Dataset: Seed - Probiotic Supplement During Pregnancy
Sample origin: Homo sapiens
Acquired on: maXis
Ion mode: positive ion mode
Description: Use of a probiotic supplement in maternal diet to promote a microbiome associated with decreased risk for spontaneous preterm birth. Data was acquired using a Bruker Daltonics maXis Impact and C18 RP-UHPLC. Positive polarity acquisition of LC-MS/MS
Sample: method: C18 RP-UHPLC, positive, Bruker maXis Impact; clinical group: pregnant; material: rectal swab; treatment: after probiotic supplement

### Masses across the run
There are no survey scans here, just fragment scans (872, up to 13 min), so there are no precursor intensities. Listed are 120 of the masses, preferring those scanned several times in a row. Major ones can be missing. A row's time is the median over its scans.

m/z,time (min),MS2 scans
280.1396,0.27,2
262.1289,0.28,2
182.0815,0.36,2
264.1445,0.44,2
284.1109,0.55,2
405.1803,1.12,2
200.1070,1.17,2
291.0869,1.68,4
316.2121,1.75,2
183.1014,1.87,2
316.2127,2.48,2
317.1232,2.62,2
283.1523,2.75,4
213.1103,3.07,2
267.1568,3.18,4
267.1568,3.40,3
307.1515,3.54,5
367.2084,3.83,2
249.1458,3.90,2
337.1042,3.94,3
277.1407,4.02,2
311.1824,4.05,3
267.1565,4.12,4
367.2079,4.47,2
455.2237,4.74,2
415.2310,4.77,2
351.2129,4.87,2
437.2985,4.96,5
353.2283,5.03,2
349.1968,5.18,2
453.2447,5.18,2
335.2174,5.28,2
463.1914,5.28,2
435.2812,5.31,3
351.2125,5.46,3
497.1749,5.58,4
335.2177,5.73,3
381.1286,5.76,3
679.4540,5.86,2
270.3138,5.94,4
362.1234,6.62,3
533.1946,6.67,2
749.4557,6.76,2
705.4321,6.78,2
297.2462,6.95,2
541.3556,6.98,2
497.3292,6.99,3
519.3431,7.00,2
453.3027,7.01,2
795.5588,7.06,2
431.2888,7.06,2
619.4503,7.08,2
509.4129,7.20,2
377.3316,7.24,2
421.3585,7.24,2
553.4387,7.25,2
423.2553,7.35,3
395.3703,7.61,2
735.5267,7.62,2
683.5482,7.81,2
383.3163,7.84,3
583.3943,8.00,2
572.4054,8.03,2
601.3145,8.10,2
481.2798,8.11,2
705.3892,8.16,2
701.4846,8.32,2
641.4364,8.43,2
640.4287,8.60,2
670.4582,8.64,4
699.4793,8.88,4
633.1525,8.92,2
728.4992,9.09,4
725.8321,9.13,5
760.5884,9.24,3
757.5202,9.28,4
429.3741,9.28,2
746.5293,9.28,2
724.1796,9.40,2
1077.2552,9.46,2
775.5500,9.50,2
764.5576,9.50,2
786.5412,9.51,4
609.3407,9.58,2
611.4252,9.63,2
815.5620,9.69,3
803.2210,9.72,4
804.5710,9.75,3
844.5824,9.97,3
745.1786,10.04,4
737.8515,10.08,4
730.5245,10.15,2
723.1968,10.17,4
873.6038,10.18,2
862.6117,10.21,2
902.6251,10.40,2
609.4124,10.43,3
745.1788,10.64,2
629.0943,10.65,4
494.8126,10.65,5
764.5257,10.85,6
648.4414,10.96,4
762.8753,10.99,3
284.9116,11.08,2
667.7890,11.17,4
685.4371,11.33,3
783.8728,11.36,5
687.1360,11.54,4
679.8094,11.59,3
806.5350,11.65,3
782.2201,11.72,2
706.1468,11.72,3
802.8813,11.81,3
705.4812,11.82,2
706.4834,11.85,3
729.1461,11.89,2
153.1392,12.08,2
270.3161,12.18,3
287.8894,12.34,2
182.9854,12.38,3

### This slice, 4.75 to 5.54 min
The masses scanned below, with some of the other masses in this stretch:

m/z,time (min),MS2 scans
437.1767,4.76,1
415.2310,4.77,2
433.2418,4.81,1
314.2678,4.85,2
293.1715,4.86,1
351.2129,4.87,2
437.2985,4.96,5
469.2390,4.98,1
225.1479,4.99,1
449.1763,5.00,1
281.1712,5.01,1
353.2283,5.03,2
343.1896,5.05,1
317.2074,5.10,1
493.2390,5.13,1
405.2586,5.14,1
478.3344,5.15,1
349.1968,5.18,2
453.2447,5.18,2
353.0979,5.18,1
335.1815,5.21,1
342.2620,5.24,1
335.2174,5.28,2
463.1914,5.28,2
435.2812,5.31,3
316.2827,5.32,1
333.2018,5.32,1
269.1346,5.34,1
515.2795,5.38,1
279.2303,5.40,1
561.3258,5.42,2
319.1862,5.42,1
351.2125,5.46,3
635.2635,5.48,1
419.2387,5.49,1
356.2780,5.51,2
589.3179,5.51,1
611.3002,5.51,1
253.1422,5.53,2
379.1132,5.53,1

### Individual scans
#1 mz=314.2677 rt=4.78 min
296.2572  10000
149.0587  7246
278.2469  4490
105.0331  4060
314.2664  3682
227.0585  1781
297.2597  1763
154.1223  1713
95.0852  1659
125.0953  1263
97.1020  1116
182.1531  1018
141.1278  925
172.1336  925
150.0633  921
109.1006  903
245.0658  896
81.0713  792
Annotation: Likely formula C18H35NO3 ([M+H]+, ion C18H36NO3+). (p = 0.81).
Peak assignments: 81.0713: C6H9+ | 95.0852: C7H11+ | 97.1020: C7H13+ | 105.0331: C7H5O+ | 109.1006: C8H13+ | 125.0953: C8H13O+ | 141.1278: C9H17O+ | 154.1223: C9H16NO+ | 172.1336: C9H18NO2+ | 182.1531: C11H20NO+ | 278.2469: C18H32NO+ (loss of 2 H2O) | 296.2572: C18H34NO2+ (loss of H2O) | 314.2664: precursor

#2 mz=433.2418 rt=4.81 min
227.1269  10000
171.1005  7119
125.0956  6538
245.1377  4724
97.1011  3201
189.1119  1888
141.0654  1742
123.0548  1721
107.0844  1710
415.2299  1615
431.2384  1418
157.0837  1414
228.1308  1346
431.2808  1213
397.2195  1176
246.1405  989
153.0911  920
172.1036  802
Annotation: Ion formula probably C21H37O9+.
Peak assignments: 97.1011: C7H13+ | 107.0844: C8H11+ | 125.0956: C8H13O+ | 153.0911: C9H13O2+ | 171.1005: C9H15O3+ | 189.1119: C9H17O4+ | 227.1269: C12H19O4+ | 245.1377: C12H21O5+ | 397.2195: C21H33O7+ (loss of 2 H2O) | 415.2299: C21H35O8+ (loss of H2O)

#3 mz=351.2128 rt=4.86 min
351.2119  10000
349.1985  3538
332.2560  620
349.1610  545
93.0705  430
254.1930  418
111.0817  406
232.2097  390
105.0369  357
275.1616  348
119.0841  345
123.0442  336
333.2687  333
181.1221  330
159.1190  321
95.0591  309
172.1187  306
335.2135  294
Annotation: Ion formula probably C18H32NaO5+. A better scan would help confirm this.

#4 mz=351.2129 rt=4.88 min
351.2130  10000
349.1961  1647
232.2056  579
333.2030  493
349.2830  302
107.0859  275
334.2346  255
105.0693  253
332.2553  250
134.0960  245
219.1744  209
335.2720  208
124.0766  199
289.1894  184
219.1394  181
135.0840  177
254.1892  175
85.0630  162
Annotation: Ion formula probably C18H32NaO5+. A better scan would help confirm this.

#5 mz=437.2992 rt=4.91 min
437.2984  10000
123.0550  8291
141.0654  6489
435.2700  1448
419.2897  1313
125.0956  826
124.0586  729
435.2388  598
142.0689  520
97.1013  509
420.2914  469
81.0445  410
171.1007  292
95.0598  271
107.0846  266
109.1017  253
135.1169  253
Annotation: Ion formula probably C24H41N2O5+. A better scan would help confirm this. (p = 0.73).
Peak assignments: 81.0445: C4H5N2+ | 97.1013: C7H13+ | 123.0550: C6H7N2O+ | 125.0956: C8H13O+ | 141.0654: C6H9N2O2+ | 419.2897: C24H39N2O4+ (loss of H2O) | 437.2984: precursor

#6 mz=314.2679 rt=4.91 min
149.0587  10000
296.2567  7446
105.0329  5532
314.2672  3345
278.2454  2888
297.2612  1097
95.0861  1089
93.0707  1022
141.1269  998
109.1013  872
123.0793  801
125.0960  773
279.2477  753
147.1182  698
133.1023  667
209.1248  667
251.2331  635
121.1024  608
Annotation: Likely formula C18H35NO3 ([M+H]+, ion C18H36NO3+). (p = 0.81).
Peak assignments: 93.0707: C7H9+ | 95.0861: C7H11+ | 105.0329: C7H5O+ | 109.1013: C8H13+ | 121.1024: C9H13+ | 123.0793: C8H11O+ | 125.0960: C8H13O+ | 133.1023: C10H13+ | 141.1269: C9H17O+ | 147.1182: C11H15+ | 278.2454: C18H32NO+ (loss of 2 H2O) | 296.2567: C18H34NO2+ (loss of H2O) | 314.2672: precursor

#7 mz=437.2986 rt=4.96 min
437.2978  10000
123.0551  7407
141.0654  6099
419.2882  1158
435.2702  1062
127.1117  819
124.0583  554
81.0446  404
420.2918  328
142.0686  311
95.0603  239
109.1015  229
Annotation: Ion formula probably C24H41N2O5+. A better scan would help confirm this. (p = 0.70).
Peak assignments: 81.0446: C4H5N2+ | 123.0551: C6H7N2O+ | 127.1117: C8H15O+ | 141.0654: C6H9N2O2+ | 419.2882: C24H39N2O4+ (loss of H2O) | 437.2978: precursor

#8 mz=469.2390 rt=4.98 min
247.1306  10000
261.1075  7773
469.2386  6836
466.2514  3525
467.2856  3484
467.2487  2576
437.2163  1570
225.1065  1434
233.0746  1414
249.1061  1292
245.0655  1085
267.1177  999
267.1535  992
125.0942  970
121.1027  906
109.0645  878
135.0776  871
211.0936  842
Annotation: Mass differences fit CH4O to 437.2163. Fragments with one fitting formula: 121.1027 C9H13+.

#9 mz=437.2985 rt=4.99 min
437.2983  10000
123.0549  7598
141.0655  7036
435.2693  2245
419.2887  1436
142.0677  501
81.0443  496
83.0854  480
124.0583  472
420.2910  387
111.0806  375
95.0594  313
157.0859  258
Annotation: Ion formula probably C24H41N2O5+. A better scan would help confirm this. (p = 0.67).
Peak assignments: 81.0443: C4H5N2+ | 83.0854: C6H11+ | 95.0594: C5H7N2+ | 111.0806: C7H11O+ | 123.0549: C6H7N2O+ | 141.0655: C6H9N2O2+ | 419.2887: C24H39N2O4+ (loss of H2O) | 437.2983: precursor

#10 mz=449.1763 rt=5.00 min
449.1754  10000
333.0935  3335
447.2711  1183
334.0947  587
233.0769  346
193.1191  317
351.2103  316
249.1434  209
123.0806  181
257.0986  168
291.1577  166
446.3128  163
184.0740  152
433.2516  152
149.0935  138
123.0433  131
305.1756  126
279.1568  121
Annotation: Ion formula probably C21H30NaO9+. A better scan would help confirm this. (p = 0.71).
Peak assignments: 123.0806: C8H11O+ | 149.0935: C8H14NaO+ | 193.1191: C10H18NaO2+ | 233.0769: C11H14NaO4+ | 257.0986: C10H18NaO6+ | 333.0935: C15H18NaO7+ | 449.1754: precursor

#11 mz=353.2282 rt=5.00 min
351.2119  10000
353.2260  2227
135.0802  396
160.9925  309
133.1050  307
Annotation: Ion formula probably C18H34NaO5+. A better scan would help confirm this.

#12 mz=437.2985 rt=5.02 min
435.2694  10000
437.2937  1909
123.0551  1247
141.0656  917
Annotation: Ion formula probably C24H41N2O5+. A better scan would help confirm this. Much of the strong signal is not assigned to this ion.

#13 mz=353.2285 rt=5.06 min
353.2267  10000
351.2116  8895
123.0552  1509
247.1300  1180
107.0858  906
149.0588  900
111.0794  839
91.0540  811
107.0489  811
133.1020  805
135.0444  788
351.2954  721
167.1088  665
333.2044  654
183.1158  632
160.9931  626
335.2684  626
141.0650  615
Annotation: Ion formula probably C18H34NaO5+. A better scan would help confirm this.

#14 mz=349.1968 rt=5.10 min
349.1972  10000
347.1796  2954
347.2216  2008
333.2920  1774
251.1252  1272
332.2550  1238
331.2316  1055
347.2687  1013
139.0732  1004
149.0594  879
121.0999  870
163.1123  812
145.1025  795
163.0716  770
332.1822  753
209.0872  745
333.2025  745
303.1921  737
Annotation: Mass differences fit CH2O2 to 303.1921.

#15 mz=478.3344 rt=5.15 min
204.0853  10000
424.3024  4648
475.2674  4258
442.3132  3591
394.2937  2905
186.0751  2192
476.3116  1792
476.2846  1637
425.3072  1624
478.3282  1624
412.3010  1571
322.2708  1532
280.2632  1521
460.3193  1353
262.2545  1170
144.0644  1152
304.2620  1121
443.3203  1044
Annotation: Likely formula C24H47NO8 ([M+H]+, ion C24H48NO8+). A better scan would help confirm this. (p = 0.88).
Peak assignments: 144.0644: C6H10NO3+ | 186.0751: C8H12NO4+ | 204.0853: C8H14NO5+ | 262.2545: C18H32N+ | 280.2632: C18H34NO+ | 442.3132: C24H44NO6+ (loss of 2 H2O)

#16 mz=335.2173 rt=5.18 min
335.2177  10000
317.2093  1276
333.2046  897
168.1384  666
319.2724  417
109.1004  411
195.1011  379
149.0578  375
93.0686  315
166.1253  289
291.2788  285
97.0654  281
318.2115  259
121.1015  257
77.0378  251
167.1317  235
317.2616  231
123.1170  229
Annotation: Ion formula probably C18H32NaO4+. Another ion of the same compound would help confirm this. (p = 0.72).
Peak assignments: 97.0654: C6H9O+ | 121.1015: C9H13+ | 123.1170: C9H15+ | 149.0578: C7H10NaO2+ | 317.2093: C18H30NaO3+ (loss of H2O) | 335.2177: precursor

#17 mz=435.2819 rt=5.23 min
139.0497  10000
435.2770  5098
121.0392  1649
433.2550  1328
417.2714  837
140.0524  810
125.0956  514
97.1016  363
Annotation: Ranked ion formulas (unconfirmed): C23H39N4O2S+ 0.08.

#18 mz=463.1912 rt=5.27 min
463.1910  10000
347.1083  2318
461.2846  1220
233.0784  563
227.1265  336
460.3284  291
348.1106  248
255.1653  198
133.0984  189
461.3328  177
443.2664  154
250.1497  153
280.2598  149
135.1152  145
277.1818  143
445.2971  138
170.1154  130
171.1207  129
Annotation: Likely formula C22H32O9 ([M+Na]+, ion C22H32NaO9+). A better scan would help confirm this. (p = 0.78).
Peak assignments: 233.0784: C11H14NaO4+ | 277.1818: C17H25O3+ | 347.1083: C16H20NaO7+ | 463.1910: precursor

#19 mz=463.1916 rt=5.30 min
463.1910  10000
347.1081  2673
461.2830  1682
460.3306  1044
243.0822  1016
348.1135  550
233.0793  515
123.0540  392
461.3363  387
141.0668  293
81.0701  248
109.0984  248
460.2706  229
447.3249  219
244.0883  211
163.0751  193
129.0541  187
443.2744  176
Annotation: Likely formula C22H32O9 ([M+Na]+, ion C22H32NaO9+). A better scan would help confirm this. (p = 0.81).
Peak assignments: 81.0701: C6H9+ | 347.1081: C16H20NaO7+ | 463.1910: precursor

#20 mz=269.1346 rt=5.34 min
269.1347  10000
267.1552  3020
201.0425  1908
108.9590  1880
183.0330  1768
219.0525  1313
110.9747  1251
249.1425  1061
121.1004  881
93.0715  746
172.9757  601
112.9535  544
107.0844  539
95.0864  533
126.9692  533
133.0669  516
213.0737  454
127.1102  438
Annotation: Mass differences fit C4H8 to 213.0737. Fragments with one fitting formula: 95.0864 C7H11+, 93.0715 C7H9+.

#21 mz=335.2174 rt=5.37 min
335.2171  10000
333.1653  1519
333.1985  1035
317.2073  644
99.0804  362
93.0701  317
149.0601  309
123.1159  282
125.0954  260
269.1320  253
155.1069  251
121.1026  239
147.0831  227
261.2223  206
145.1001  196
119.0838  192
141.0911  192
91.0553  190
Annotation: Ion formula probably C18H32NaO4+. A better scan would help confirm this. (p = 0.79).
Candidates for C18H32O4 [M+Na]+, with the chance of each: Peniciginseng A, CCCCCC=CCC=CC(O)CCCCCCC(=O)OO 0.10 | Gliomasolide A, CCCCCC1CCCCCC(O)CCC(O)C=CC(=O)O1 0.05 | not listed 0.85
Peak assignments: 91.0553: C7H7+ | 93.0701: C7H9+ | 99.0804: C6H11O+ | 121.1026: C9H13+ | 141.0911: C8H13O2+ | 149.0601: C9H9O2+ | 155.1069: C9H15O2+ | 317.2073: C18H30NaO3+ (loss of H2O) | 335.2171: precursor

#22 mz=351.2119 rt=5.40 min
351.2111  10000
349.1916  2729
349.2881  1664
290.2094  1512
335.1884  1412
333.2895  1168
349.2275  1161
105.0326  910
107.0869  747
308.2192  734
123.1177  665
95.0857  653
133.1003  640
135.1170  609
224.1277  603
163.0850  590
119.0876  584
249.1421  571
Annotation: Fragments with one fitting formula: 123.1177 C9H15+, 107.0869 C8H11+.

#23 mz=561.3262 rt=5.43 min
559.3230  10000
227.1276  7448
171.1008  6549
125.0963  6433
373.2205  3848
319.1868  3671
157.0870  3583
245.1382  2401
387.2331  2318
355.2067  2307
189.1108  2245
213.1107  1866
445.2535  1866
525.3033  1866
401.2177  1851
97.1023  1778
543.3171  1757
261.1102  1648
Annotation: Ion formula probably C28H49O11+. (p = 0.76).
Peak assignments: 97.1023: C7H13+ | 125.0963: C8H13O+ | 157.0870: C8H13O3+ | 171.1008: C9H15O3+ | 189.1108: C9H17O4+ | 213.1107: C11H17O4+ | 227.1276: C12H19O4+ | 245.1382: C12H21O5+ | 261.1102: C15H17O4+ | 373.2205: C19H33O7+ | 401.2177: C20H33O8+ | 525.3033: C28H45O9+ (loss of 2 H2O) | 543.3171: C28H47O10+ (loss of H2O)

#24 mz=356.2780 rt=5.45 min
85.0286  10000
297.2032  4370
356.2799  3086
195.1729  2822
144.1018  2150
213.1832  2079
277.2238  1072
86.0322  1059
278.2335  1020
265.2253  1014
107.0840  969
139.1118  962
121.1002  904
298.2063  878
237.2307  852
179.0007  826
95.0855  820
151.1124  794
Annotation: A weak lead: CAR 13:1, C20H37NO4, [M+H]+. (p = 0.58).
Peak assignments: 85.0286: C4H5O2+ | 95.0855: C7H11+ | 107.0840: C8H11+ | 121.1002: C9H13+ | 139.1118: C9H15O+ | 144.1018: C7H14NO2+ | 151.1124: C10H15O+ | 195.1729: C13H23O+ | 213.1832: C13H25O2+ | 278.2335: C14H32NO4+ (loss of C6H6)

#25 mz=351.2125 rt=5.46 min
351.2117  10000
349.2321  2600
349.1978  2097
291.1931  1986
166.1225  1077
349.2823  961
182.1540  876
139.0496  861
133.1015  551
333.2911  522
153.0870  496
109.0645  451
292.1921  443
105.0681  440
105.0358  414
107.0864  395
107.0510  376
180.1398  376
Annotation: Mass differences fit C2H4O2 to 291.1931. Fragments with one fitting formula: 107.0864 C8H11+.

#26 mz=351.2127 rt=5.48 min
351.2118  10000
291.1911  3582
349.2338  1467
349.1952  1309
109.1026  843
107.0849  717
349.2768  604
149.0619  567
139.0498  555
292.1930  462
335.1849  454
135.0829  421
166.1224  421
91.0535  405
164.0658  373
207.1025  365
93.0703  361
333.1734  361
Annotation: Mass differences fit C2H4O2 to 291.1911. Fragments with one fitting formula: 109.1026 C8H13+.

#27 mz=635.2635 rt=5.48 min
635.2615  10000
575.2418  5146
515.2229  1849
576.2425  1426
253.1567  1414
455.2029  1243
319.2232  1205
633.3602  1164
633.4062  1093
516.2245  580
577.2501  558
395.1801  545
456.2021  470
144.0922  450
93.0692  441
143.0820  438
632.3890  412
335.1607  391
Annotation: Mass differences fit C2H4O2 to 575.2418, C6H12O6 to 455.2029.

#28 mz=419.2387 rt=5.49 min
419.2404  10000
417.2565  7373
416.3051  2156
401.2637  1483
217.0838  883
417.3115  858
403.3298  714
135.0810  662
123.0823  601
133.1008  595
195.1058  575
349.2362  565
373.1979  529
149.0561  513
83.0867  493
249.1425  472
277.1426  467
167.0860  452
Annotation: Fragments with one fitting formula: 123.0823 C8H11O+, 83.0867 C6H11+.

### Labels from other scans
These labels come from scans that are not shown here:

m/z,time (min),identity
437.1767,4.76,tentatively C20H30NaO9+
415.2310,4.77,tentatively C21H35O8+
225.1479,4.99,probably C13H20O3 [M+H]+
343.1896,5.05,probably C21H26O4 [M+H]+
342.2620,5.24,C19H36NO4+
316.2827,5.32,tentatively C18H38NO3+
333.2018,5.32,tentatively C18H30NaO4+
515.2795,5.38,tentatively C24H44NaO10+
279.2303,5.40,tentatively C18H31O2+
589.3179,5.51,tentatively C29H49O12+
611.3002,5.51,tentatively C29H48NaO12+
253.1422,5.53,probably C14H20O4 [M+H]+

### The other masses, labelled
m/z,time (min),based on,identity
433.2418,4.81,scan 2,tentatively C21H37O9+
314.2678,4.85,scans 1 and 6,probably C18H35NO3 [M+H]+
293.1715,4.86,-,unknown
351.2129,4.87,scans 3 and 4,tentatively C18H32NaO5+
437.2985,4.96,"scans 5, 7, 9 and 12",tentatively C24H41N2O5+
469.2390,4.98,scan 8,unknown
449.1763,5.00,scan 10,tentatively C21H30NaO9+
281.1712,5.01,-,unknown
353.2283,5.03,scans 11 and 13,tentatively C18H34NaO5+
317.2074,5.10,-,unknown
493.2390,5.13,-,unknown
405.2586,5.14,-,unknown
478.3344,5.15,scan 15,probably C24H47NO8 [M+H]+
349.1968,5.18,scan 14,unknown
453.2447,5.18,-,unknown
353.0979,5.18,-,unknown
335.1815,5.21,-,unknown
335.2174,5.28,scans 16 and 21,tentatively C18H32NaO4+
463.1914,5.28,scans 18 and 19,probably C22H32O9 [M+Na]+
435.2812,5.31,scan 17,unknown
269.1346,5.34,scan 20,unknown
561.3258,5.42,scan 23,tentatively C28H49O11+
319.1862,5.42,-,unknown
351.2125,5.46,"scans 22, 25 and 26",unknown
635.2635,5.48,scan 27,unknown
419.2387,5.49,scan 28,unknown
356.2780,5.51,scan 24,"tentatively CAR 13:1, C20H37NO4 [M+H]+"
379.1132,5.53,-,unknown